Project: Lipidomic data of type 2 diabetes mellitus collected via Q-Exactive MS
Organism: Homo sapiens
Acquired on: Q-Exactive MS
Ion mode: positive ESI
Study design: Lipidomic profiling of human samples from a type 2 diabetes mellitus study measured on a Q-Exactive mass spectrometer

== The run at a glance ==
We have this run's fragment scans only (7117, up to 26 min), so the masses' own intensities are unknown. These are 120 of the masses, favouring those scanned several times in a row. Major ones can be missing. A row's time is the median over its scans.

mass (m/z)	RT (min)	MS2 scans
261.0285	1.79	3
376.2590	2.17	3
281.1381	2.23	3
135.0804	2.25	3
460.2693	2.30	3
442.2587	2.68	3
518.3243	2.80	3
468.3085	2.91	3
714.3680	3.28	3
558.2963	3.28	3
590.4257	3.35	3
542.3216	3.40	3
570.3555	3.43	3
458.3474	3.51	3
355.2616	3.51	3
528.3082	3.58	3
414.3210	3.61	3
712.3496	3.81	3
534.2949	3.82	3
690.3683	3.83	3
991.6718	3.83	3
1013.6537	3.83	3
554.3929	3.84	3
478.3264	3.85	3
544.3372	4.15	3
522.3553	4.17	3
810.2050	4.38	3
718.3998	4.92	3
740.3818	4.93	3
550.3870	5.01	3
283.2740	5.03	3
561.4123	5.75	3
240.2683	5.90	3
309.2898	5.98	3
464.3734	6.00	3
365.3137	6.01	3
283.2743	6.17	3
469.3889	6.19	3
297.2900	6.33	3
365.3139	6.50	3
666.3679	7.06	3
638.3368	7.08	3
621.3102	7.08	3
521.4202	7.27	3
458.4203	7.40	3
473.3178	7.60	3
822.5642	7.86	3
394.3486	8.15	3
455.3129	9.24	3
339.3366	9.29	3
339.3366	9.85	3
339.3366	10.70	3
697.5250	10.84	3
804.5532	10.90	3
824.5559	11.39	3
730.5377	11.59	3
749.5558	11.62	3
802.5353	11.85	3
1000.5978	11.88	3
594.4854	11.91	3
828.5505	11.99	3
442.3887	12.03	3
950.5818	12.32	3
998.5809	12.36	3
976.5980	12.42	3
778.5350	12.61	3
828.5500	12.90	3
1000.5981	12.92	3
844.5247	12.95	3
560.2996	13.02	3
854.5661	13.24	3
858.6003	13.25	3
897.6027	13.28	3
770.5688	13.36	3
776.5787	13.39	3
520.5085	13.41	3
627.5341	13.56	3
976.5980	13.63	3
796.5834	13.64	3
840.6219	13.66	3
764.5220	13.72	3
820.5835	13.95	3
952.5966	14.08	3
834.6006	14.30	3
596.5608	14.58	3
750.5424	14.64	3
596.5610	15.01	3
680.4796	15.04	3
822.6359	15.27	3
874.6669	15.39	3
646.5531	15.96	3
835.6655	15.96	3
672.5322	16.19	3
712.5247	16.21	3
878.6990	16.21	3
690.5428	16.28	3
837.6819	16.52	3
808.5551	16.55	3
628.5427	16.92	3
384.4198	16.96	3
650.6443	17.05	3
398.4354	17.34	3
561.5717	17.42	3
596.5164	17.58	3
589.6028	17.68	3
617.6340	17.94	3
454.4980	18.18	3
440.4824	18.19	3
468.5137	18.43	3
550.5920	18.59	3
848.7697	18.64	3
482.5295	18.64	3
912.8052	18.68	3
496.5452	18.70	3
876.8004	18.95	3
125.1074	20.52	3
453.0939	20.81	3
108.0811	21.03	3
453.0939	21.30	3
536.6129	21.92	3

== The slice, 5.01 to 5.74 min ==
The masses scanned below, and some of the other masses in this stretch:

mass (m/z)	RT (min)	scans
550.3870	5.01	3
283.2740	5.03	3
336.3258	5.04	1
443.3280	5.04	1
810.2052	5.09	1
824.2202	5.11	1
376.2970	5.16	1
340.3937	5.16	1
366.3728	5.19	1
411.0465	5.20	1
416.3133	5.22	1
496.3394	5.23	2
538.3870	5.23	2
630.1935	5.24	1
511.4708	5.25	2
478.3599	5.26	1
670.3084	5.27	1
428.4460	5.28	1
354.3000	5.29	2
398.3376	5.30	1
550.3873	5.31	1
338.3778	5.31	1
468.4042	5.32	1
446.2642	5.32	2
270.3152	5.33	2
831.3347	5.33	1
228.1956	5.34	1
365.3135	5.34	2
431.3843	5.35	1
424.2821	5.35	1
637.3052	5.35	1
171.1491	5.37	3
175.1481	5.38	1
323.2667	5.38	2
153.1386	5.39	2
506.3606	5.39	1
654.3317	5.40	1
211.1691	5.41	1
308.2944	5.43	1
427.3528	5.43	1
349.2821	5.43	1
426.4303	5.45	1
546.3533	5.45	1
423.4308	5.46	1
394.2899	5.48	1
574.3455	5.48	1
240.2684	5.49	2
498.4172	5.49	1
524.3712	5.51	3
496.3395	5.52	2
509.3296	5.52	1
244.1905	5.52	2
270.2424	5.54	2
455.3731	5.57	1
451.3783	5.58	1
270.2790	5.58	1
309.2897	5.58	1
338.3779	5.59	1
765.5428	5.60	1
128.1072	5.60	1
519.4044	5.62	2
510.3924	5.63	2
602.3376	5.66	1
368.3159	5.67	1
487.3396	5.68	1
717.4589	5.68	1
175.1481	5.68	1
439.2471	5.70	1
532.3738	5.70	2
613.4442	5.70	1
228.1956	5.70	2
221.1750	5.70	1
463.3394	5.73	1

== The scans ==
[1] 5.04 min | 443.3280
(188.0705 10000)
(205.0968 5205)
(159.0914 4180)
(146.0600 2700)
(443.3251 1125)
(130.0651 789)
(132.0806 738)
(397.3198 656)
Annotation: [M+H]+, C27H42N2O3, CCCCCCCCCCCCCCCC(=O)NC(Cc1c[nH]c2ccccc12)C(=O)O, C16:0 N-Acyl Tryptophan [level 2] Chain isomers are possible. (Carboxylic acids and derivatives).
Peak formulas, by exact mass:
  443.3251 C27H43N2O3+ precursor
  205.0968 C11H13N2O2+
  188.0705 C11H10NO2+
  159.0914 C10H11N2+
  146.0600 C9H8NO+
  132.0806 C9H10N+
  130.0651 C9H8N+

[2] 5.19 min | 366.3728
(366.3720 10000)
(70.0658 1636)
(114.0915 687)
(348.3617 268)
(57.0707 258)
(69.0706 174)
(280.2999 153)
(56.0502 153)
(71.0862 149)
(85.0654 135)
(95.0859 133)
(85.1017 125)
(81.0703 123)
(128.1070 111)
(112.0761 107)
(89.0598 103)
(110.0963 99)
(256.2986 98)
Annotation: Composition C24H48NO+; not identified further.
Peak formulas, by exact mass:
  366.3720 C24H48NO+ precursor
  280.2999 C19H38N+ loss of C5H10O
  128.1070 C7H14NO+
  114.0915 C6H12NO+
  112.0761 C6H10NO+
  110.0963 C7H12N+
  95.0859 C7H11+
  85.1017 C6H13+
  85.0654 C5H9O+
  81.0703 C6H9+
  71.0862 C5H11+
  70.0658 C4H8N+
  69.0706 C5H9+
  57.0707 C4H9+
  56.0502 C3H6N+

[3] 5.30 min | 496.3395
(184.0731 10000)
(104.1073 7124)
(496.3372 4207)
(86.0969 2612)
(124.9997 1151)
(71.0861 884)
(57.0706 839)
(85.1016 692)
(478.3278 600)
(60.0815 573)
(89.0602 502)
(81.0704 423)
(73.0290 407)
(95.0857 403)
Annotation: Fragments are those of a lysophosphatidylcholine. Mass fits LPC 16:0, C24H50NO7P, as [M+H]+. Branching and the place of the chain on the backbone are not determined.
Peak formulas, by exact mass:
  496.3372 C24H51NO7P+ precursor
  184.0731 C5H15NO4P+
  124.9997 C2H6O4P+
  104.1073 C5H14NO+
  95.0857 C7H11+
  86.0969 C5H12N+
  85.1016 C6H13+
  81.0704 C6H9+
  73.0290 C3H5O2+
  71.0861 C5H11+
  60.0815 C3H10N+
  57.0706 C4H9+

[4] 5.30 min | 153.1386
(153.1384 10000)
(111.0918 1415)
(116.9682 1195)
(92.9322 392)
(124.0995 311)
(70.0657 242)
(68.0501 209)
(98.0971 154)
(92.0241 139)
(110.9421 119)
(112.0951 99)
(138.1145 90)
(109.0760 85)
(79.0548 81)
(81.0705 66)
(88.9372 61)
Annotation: Composition C9H17N2+; not identified further.
Peak formulas, by exact mass:
  153.1384 C9H17N2+ precursor
  111.0918 C6H11N2+ loss of C3H6
  109.0760 C6H9N2+ loss of C3H8
  98.0971 C6H12N+ loss of C3H5N
  81.0705 C6H9+ loss of C3H8N2
  79.0548 C6H7+ loss of C3H10N2
  70.0657 C4H8N+ loss of C5H9N
  68.0501 C4H6N+ loss of C5H11N

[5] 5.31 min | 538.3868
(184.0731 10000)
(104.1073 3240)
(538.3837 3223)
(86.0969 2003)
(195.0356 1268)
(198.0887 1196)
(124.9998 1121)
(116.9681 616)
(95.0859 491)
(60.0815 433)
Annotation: Lipid: LPC 19:0 (C27H56NO7P, [M+H]+).
Peak formulas, by exact mass:
  538.3837 C27H57NO7P+ precursor
  198.0887 C6H17NO4P+
  184.0731 C5H15NO4P+
  124.9998 C2H6O4P+
  104.1073 C5H14NO+
  95.0859 C7H11+
  86.0969 C5H12N+
  60.0815 C3H10N+

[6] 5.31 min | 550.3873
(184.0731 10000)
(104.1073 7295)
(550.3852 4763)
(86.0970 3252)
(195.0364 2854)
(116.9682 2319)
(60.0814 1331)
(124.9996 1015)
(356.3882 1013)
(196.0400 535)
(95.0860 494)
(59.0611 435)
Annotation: lysophosphatidylcholine; LPC 20:1; C28H56NO7P; [M+H]+. The chain is known only by its carbons and double bonds.
Peak formulas, by exact mass:
  550.3852 C28H57NO7P+ precursor
  184.0731 C5H15NO4P+
  124.9996 C2H6O4P+
  104.1073 C5H14NO+
  95.0860 C7H11+
  86.0970 C5H12N+
  60.0814 C3H10N+

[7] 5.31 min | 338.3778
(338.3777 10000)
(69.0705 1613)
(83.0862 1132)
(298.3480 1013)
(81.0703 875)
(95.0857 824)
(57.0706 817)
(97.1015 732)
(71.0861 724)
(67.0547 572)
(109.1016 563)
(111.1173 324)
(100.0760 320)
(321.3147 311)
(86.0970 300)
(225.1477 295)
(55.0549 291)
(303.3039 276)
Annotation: Composition C23H48N+; not identified further.
Peak formulas, by exact mass:
  338.3777 C23H48N+ precursor
  298.3480 C20H44N+ loss of C3H4
  111.1173 C8H15+
  109.1016 C8H13+
  97.1015 C7H13+
  95.0857 C7H11+
  86.0970 C5H12N+
  83.0862 C6H11+
  81.0703 C6H9+
  71.0861 C5H11+
  69.0705 C5H9+
  67.0547 C5H7+
  57.0706 C4H9+
  55.0549 C4H7+

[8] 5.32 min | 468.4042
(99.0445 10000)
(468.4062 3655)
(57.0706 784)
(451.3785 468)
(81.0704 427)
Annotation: Best ion formula, uncertain: C28H54NO4+.
Peak formulas, by exact mass:
  468.4062 C28H54NO4+ precursor
  451.3785 C28H51O4+ loss of NH3
  99.0445 C5H7O2+
  81.0704 C6H9+
  57.0706 C4H9+

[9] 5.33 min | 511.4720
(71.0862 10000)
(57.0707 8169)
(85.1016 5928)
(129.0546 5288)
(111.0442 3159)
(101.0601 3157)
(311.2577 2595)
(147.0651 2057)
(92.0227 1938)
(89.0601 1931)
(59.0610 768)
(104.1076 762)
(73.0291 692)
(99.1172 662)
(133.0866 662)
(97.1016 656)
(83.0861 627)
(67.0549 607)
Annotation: Composition C32H63O4+; not identified further. Likely class: Fatty Acyls.
Peak formulas, by exact mass:
  147.0651 C6H11O4+
  129.0546 C6H9O3+
  111.0442 C6H7O2+
  101.0601 C5H9O2+
  99.1172 C7H15+
  97.1016 C7H13+
  85.1016 C6H13+
  83.0861 C6H11+
  73.0291 C3H5O2+
  71.0862 C5H11+
  67.0549 C5H7+
  57.0707 C4H9+

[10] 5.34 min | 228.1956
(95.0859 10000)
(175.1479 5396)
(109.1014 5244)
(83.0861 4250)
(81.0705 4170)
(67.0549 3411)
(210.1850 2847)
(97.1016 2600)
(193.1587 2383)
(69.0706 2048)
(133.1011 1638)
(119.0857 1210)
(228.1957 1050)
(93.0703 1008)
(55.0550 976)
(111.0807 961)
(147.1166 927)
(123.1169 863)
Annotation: Composition C13H26NO2+; not identified further. Likely class: Fatty Acyls.
Peak formulas, by exact mass:
  228.1957 C13H26NO2+ precursor
  210.1850 C13H24NO+ loss of H2O
  193.1587 C13H21O+ loss of H2O + NH3
  175.1479 C13H19+ loss of 2 H2O + NH3
  147.1166 C11H15+
  133.1011 C10H13+
  123.1169 C9H15+
  119.0857 C9H11+
  111.0807 C7H11O+
  109.1014 C8H13+
  97.1016 C7H13+
  95.0859 C7H11+
  93.0703 C7H9+
  83.0861 C6H11+
  81.0705 C6H9+
  69.0706 C5H9+
  67.0549 C5H7+
  55.0550 C4H7+

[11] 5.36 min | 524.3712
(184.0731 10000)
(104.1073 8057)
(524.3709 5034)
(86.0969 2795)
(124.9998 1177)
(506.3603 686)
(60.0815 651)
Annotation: Level 3: LPC 18:0 | C26H54NO7P | [M+H]+.
Peak formulas, by exact mass:
  524.3709 C26H55NO7P+ precursor
  506.3603 C26H53NO6P+ loss of H2O
  184.0731 C5H15NO4P+
  124.9998 C2H6O4P+
  104.1073 C5H14NO+
  86.0969 C5H12N+
  60.0815 C3H10N+

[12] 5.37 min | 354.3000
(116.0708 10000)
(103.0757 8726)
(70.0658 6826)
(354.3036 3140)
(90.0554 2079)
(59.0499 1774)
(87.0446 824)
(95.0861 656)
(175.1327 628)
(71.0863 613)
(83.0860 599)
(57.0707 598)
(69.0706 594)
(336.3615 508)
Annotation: Composition C21H40NO3+; not identified further. Likely class: Carboxylic acids and derivatives.
Peak formulas, by exact mass:
  354.3036 C21H40NO3+ precursor
  175.1327 C9H19O3+
  116.0708 C5H10NO2+
  103.0757 C5H11O2+
  95.0861 C7H11+
  90.0554 C3H8NO2+
  87.0446 C4H7O2+
  83.0860 C6H11+
  71.0863 C5H11+
  70.0658 C4H8N+
  69.0706 C5H9+
  59.0499 C3H7O+
  57.0707 C4H9+

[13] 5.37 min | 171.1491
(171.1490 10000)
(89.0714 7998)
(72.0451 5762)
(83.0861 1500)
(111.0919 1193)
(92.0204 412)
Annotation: C9H19N2O+; most likely C9H18N2O as [M+H]+. No structure assigned.
Peak formulas, by exact mass:
  171.1490 C9H19N2O+ precursor
  111.0919 C6H11N2+ loss of C3H8O
  89.0714 C3H9N2O+ loss of C6H10
  83.0861 C6H11+ loss of C3H8N2O
  72.0451 C3H6NO+ loss of C6H13N
Chance of each structure for C9H18N2O [M+H]+:
  3-Cyclohexyl-1,1-dimethylurea, CN(C)C(=O)NC1CCCCC1: 0.28
  none of these: 0.72

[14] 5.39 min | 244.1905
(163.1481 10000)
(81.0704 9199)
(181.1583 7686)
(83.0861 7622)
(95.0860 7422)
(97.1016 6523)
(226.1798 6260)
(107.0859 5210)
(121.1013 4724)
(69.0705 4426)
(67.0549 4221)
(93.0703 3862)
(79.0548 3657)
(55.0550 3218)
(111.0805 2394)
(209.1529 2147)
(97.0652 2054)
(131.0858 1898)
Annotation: C13H26NO3+; most likely C13H25NO3 as [M+H]+. No structure assigned. Likely class: Fatty Acyls.
Peak formulas, by exact mass:
  226.1798 C13H24NO2+ loss of H2O
  181.1583 C12H21O+ loss of CH5NO2
  163.1481 C12H19+
  131.0858 C10H11+
  121.1013 C9H13+
  111.0805 C7H11O+
  107.0859 C8H11+
  97.1016 C7H13+
  97.0652 C6H9O+
  95.0860 C7H11+
  93.0703 C7H9+
  83.0861 C6H11+
  81.0704 C6H9+
  79.0548 C6H7+
  69.0705 C5H9+
  67.0549 C5H7+
  55.0550 C4H7+
Chance of each structure for C13H25NO3 [M+H]+:
  13-amino-13-oxotridecanoic acid, NC(=O)CCCCCCCCCCCC(=O)O (in silico): 0.13
  none of these: 0.87

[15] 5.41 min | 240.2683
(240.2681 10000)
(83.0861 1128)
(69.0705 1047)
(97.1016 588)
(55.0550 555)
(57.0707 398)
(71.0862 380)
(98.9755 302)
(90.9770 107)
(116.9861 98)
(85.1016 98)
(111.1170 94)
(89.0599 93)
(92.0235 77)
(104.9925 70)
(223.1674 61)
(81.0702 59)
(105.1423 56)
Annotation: Composition C16H34N+; not identified further.
Peak formulas, by exact mass:
  240.2681 C16H34N+ precursor
  111.1170 C8H15+
  97.1016 C7H13+
  85.1016 C6H13+
  83.0861 C6H11+
  81.0702 C6H9+
  71.0862 C5H11+
  69.0705 C5H9+
  57.0707 C4H9+
  55.0550 C4H7+

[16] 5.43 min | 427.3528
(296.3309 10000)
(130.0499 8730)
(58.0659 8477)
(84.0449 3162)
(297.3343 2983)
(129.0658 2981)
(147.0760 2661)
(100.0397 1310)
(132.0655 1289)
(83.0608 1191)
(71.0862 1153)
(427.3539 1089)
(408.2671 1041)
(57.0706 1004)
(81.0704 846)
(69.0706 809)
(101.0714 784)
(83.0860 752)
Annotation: C24H47N2O4+; most likely C24H46N2O4 as [M+H]+. No structure assigned. Likely class: Carboxylic acids and derivatives.
Peak formulas, by exact mass:
  427.3539 C24H47N2O4+ precursor
  147.0760 C5H11N2O3+
  132.0655 C5H10NO3+
  130.0499 C5H8NO3+
  129.0658 C5H9N2O2+
  101.0714 C4H9N2O+
  100.0397 C4H6NO2+
  84.0449 C4H6NO+
  83.0860 C6H11+
  83.0608 C4H7N2+
  81.0704 C6H9+
  71.0862 C5H11+
  69.0706 C5H9+
  58.0659 C3H8N+
  57.0706 C4H9+

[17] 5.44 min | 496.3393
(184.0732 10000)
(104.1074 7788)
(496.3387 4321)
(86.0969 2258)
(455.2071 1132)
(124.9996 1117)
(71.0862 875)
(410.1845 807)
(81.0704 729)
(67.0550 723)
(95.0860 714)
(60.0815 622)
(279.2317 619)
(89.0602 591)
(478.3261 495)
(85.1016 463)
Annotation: [M+H]+ of LPC 16:0, C24H50NO7P (rule-based lipid annotation).
Peak formulas, by exact mass:
  496.3387 C24H51NO7P+ precursor
  184.0732 C5H15NO4P+
  124.9996 C2H6O4P+
  104.1074 C5H14NO+
  95.0860 C7H11+
  86.0969 C5H12N+
  85.1016 C6H13+
  81.0704 C6H9+
  71.0862 C5H11+
  67.0550 C5H7+
  60.0815 C3H10N+

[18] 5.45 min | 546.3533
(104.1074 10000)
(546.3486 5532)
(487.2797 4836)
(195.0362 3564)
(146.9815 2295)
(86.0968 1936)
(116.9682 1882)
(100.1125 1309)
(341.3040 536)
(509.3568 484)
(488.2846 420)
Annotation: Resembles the [M+Na]+ spectrum of LPC 18:1 (m/z 544.3374); the precursor differs by +H2. That gives C26H54NO7P ([M+Na]+). Reads as two more hydrogens (a reduced form). The link is tentative.
Peak formulas, by exact mass:
  546.3486 C26H54NNaO7P+ precursor
  487.2797 C23H45NaO7P+ loss of C3H9N
  146.9815 C2H5NaO4P+
  104.1074 C5H14NO+
  86.0968 C5H12N+

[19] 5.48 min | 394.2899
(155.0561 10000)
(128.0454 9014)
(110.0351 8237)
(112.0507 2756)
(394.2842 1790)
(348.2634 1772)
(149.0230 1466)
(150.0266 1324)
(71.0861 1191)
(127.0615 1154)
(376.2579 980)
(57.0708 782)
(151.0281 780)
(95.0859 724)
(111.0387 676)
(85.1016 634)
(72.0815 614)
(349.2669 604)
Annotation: By mass alone: 112.0507 C4H6N3O+, 110.0351 C4H4N3O+, 95.0859 C7H11+, 85.1016 C6H13+, 72.0815 C4H10N+, 71.0861 C5H11+.

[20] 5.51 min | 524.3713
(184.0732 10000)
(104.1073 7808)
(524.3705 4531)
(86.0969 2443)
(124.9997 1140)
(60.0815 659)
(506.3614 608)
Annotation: Fragments are those of a lysophosphatidylcholine. Mass fits LPC 18:0, C26H54NO7P, as [M+H]+. Branching and the place of the chain on the backbone are not determined.
Peak formulas, by exact mass:
  524.3705 C26H55NO7P+ precursor
  506.3614 C26H53NO6P+ loss of H2O
  184.0732 C5H15NO4P+
  124.9997 C2H6O4P+
  104.1073 C5H14NO+
  86.0969 C5H12N+
  60.0815 C3H10N+

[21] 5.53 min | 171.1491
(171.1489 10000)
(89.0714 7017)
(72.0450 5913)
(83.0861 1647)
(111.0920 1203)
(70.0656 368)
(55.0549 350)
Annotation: C9H19N2O+; most likely C9H18N2O as [M+H]+. No structure assigned.
Peak formulas, by exact mass:
  171.1489 C9H19N2O+ precursor
  111.0920 C6H11N2+ loss of C3H8O
  89.0714 C3H9N2O+ loss of C6H10
  83.0861 C6H11+ loss of C3H8N2O
  72.0450 C3H6NO+ loss of C6H13N
  70.0656 C4H8N+
  55.0549 C4H7+
Chance of each structure for C9H18N2O [M+H]+:
  3-Cyclohexyl-1,1-dimethylurea, CN(C)C(=O)NC1CCCCC1: 0.28
  none of these: 0.72

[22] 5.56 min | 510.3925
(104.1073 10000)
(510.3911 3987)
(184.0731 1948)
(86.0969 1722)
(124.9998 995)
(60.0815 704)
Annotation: Lipid LPC O-18:0 (C26H56NO6P, [M+H]+), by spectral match. Compound class: ether lysophosphatidylcholine.
Peak formulas, by exact mass:
  510.3911 C26H57NO6P+ precursor
  184.0731 C5H15NO4P+
  124.9998 C2H6O4P+
  104.1073 C5H14NO+
  86.0969 C5H12N+
  60.0815 C3H10N+

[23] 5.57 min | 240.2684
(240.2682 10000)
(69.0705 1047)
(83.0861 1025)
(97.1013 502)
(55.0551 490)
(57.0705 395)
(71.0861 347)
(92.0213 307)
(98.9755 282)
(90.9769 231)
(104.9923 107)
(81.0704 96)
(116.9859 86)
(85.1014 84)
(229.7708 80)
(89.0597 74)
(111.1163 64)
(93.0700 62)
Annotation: Composition C16H34N+; not identified further.
Peak formulas, by exact mass:
  240.2682 C16H34N+ precursor
  111.1163 C8H15+
  97.1013 C7H13+
  85.1014 C6H13+
  83.0861 C6H11+
  81.0704 C6H9+
  71.0861 C5H11+
  69.0705 C5H9+
  57.0705 C4H9+
  55.0551 C4H7+

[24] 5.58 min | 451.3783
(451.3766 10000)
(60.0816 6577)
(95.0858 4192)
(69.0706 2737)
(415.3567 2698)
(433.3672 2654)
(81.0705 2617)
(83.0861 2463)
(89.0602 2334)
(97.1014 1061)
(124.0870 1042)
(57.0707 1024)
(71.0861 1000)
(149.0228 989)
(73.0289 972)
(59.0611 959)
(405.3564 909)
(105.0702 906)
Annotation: Best ion formula, uncertain: C28H51O4+.
Peak formulas, by exact mass:
  451.3766 C28H51O4+ precursor
  105.0702 C8H9+
  97.1014 C7H13+
  95.0858 C7H11+
  83.0861 C6H11+
  81.0705 C6H9+
  73.0289 C3H5O2+
  71.0861 C5H11+
  69.0706 C5H9+
  57.0707 C4H9+

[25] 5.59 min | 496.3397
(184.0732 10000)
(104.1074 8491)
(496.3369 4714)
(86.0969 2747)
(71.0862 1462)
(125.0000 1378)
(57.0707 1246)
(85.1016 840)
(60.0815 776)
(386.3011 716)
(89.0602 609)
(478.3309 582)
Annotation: Level 3: LPC 16:0 | C24H50NO7P | [M+H]+. The spectrum gives chain length, not branching or attachment site.
Peak formulas, by exact mass:
  496.3369 C24H51NO7P+ precursor
  478.3309 C24H49NO6P+ loss of H2O
  184.0732 C5H15NO4P+
  125.0000 C2H6O4P+
  104.1074 C5H14NO+
  86.0969 C5H12N+
  85.1016 C6H13+
  71.0862 C5H11+
  60.0815 C3H10N+
  57.0707 C4H9+

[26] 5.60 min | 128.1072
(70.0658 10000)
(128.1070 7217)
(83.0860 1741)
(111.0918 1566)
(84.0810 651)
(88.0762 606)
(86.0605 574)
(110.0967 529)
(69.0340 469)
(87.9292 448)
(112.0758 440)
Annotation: Composition C7H14NO+; not identified further.
Peak formulas, by exact mass:
  128.1070 C7H14NO+ precursor
  112.0758 C6H10NO+ loss of CH4
  110.0967 C7H12N+ loss of H2O
  88.0762 C4H10NO+ loss of C3H4
  86.0605 C4H8NO+ loss of C3H6
  84.0810 C5H10N+ loss of C2H4O
  83.0860 C6H11+ loss of CH3NO
  70.0658 C4H8N+ loss of C3H6O
  69.0340 C4H5O+ loss of C3H9N

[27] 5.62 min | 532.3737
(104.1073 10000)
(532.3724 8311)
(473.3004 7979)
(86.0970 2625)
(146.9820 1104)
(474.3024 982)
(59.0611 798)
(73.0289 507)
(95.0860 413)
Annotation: Appears at about the same time as scan 22, and the two masses fit one molecule, C26H56NO6P, as [M+H]+ there and [M+Na]+ here. Lipid LPC O-18:0 (C26H56NO6P, [M+Na]+), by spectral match. Branching and the place of the chain on the backbone are not determined. Belongs to ether lysophosphatidylcholine.
Peak formulas, by exact mass:
  532.3724 C26H56NNaO6P+ precursor
  473.3004 C23H47NaO6P+ loss of C3H9N
  146.9820 C2H5NaO4P+
  104.1073 C5H14NO+
  86.0970 C5H12N+

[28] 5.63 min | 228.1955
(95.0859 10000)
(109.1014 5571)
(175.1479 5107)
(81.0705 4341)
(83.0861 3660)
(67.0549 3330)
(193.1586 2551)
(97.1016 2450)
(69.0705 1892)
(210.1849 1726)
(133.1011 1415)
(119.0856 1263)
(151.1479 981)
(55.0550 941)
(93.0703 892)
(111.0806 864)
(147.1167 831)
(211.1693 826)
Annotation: Composition C13H26NO2+; not identified further. Likely class: Fatty Acyls.
Peak formulas, by exact mass:
  211.1693 C13H23O2+ loss of NH3
  210.1849 C13H24NO+ loss of H2O
  193.1586 C13H21O+ loss of H2O + NH3
  175.1479 C13H19+ loss of 2 H2O + NH3
  151.1479 C11H19+ loss of C2H7NO2
  147.1167 C11H15+
  133.1011 C10H13+
  119.0856 C9H11+
  111.0806 C7H11O+
  109.1014 C8H13+
  97.1016 C7H13+
  95.0859 C7H11+
  93.0703 C7H9+
  83.0861 C6H11+
  81.0705 C6H9+
  69.0705 C5H9+
  67.0549 C5H7+
  55.0550 C4H7+

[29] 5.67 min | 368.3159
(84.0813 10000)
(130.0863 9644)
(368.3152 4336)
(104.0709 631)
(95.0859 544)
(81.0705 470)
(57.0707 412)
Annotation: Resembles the [M+H]+ spectrum of Leu-C16:0 (CCCCCCCCCCCCCCCC(=O)NC(CC(C)C)C(=O)O, m/z 370.3316); the precursor differs by -H2. Ion C22H42NO3+, neutral C22H41NO3.
Peak formulas, by exact mass:
  368.3152 C22H42NO3+ precursor
  130.0863 C6H12NO2+
  95.0859 C7H11+
  84.0813 C5H10N+
  81.0705 C6H9+

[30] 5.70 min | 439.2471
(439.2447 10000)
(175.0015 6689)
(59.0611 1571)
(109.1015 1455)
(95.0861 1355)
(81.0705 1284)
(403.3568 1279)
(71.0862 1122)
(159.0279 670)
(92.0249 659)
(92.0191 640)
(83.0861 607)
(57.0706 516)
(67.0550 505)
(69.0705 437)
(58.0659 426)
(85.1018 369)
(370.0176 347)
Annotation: By mass alone: 109.1015 C8H13+, 95.0861 C7H11+, 92.0249 C4H2N3+, 85.1018 C6H13+, 83.0861 C6H11+, 81.0705 C6H9+, 71.0862 C5H11+, 69.0705 C5H9+.

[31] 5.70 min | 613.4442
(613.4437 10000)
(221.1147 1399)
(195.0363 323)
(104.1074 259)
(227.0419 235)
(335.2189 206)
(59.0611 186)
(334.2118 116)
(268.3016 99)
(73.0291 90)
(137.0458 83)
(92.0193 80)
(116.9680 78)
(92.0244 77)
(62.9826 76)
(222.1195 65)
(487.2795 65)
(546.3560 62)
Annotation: Composition C36H62NaO6+; not identified further. Another ion of the same compound would help confirm this.
Peak formulas, by exact mass:
  613.4437 C36H62NaO6+ precursor
  221.1147 C11H18NaO3+
  73.0291 C3H5O2+

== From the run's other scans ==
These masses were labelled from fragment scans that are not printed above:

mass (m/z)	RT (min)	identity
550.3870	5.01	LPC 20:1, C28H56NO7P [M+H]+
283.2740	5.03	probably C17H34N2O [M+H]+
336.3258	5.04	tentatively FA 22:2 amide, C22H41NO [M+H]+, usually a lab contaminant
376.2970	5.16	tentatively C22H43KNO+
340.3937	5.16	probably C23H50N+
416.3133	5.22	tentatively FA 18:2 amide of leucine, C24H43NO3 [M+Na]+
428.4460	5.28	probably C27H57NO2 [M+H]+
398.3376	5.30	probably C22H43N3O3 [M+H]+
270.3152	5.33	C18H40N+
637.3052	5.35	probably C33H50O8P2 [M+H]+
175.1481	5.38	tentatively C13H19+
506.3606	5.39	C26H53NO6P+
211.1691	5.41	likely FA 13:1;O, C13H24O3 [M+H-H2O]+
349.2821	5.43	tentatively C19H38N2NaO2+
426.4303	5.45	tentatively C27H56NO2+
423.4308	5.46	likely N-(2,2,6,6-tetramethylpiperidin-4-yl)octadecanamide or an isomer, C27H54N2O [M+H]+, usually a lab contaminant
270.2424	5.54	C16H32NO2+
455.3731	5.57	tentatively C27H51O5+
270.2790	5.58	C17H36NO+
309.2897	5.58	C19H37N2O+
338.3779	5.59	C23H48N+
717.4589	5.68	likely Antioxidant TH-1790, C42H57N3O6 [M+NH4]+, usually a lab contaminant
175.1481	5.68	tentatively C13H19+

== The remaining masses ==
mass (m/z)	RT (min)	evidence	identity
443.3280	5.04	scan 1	putatively C16:0 N-Acyl Tryptophan or an isomer, C27H42N2O3 [M+H]+
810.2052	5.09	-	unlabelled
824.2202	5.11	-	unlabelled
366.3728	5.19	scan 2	C24H48NO+
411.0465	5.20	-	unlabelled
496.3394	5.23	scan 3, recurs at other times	LPC 16:0, C24H50NO7P [M+H]+ (perhaps background, or a peak's tail)
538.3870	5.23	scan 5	LPC 19:0, C27H56NO7P [M+H]+
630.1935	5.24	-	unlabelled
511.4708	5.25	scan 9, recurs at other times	C32H63O4+ (perhaps background, or a peak's tail)
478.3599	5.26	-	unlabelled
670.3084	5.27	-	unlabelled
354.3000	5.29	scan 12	C21H40NO3+
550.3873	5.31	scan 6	LPC 20:1, C28H56NO7P [M+H]+
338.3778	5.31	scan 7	C23H48N+
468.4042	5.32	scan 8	tentatively C28H54NO4+
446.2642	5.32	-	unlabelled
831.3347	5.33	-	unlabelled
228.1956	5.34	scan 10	C13H26NO2+
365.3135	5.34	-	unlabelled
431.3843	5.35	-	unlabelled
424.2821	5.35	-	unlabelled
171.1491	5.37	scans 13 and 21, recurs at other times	probably C9H18N2O [M+H]+ (perhaps background, or a peak's tail)
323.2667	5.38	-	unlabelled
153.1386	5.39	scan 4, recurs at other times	C9H17N2+ (perhaps background, or a peak's tail)
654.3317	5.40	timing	probably [M+NH4]+ of the molecule that gives 637.3052 (C33H50O8P2)
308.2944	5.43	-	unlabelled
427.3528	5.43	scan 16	probably C24H46N2O4 [M+H]+
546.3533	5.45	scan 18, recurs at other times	probably C26H54NO7P [M+Na]+ (perhaps background, or a peak's tail)
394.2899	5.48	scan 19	unlabelled
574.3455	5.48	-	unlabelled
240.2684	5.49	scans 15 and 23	C16H34N+
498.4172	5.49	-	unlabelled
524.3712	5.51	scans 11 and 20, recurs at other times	LPC 18:0, C26H54NO7P [M+H]+ (perhaps background, or a peak's tail)
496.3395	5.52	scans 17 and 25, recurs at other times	LPC 16:0, C24H50NO7P [M+H]+ (perhaps background, or a peak's tail)
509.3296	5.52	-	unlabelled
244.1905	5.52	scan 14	probably C13H25NO3 [M+H]+
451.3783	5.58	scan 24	tentatively C28H51O4+
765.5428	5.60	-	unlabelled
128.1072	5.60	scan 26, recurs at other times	C7H14NO+ (perhaps background, or a peak's tail)
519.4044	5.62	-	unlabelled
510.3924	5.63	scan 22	putatively LPC O-18:0, C26H56NO6P [M+H]+
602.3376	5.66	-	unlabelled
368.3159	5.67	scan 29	probably C22H41NO3 [M+H]+
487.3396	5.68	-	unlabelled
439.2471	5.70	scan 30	unlabelled
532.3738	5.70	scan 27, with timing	probably [M+Na]+ of the molecule that gives 510.3924 (putatively LPC O-18:0)
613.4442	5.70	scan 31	probably C36H62NaO6+
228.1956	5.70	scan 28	C13H26NO2+
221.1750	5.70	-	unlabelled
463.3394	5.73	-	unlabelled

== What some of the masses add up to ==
- At 5.35 min, 2 masses probably come from one molecule, C33H50O8P2: 637.3052 [M+H]+ and 654.3317 [M+NH4]+.
- At 5.63 min, 2 masses probably come from one molecule, putatively LPC O-18:0 (C26H56NO6P): 510.3924 [M+H]+ and 532.3738 [M+Na]+.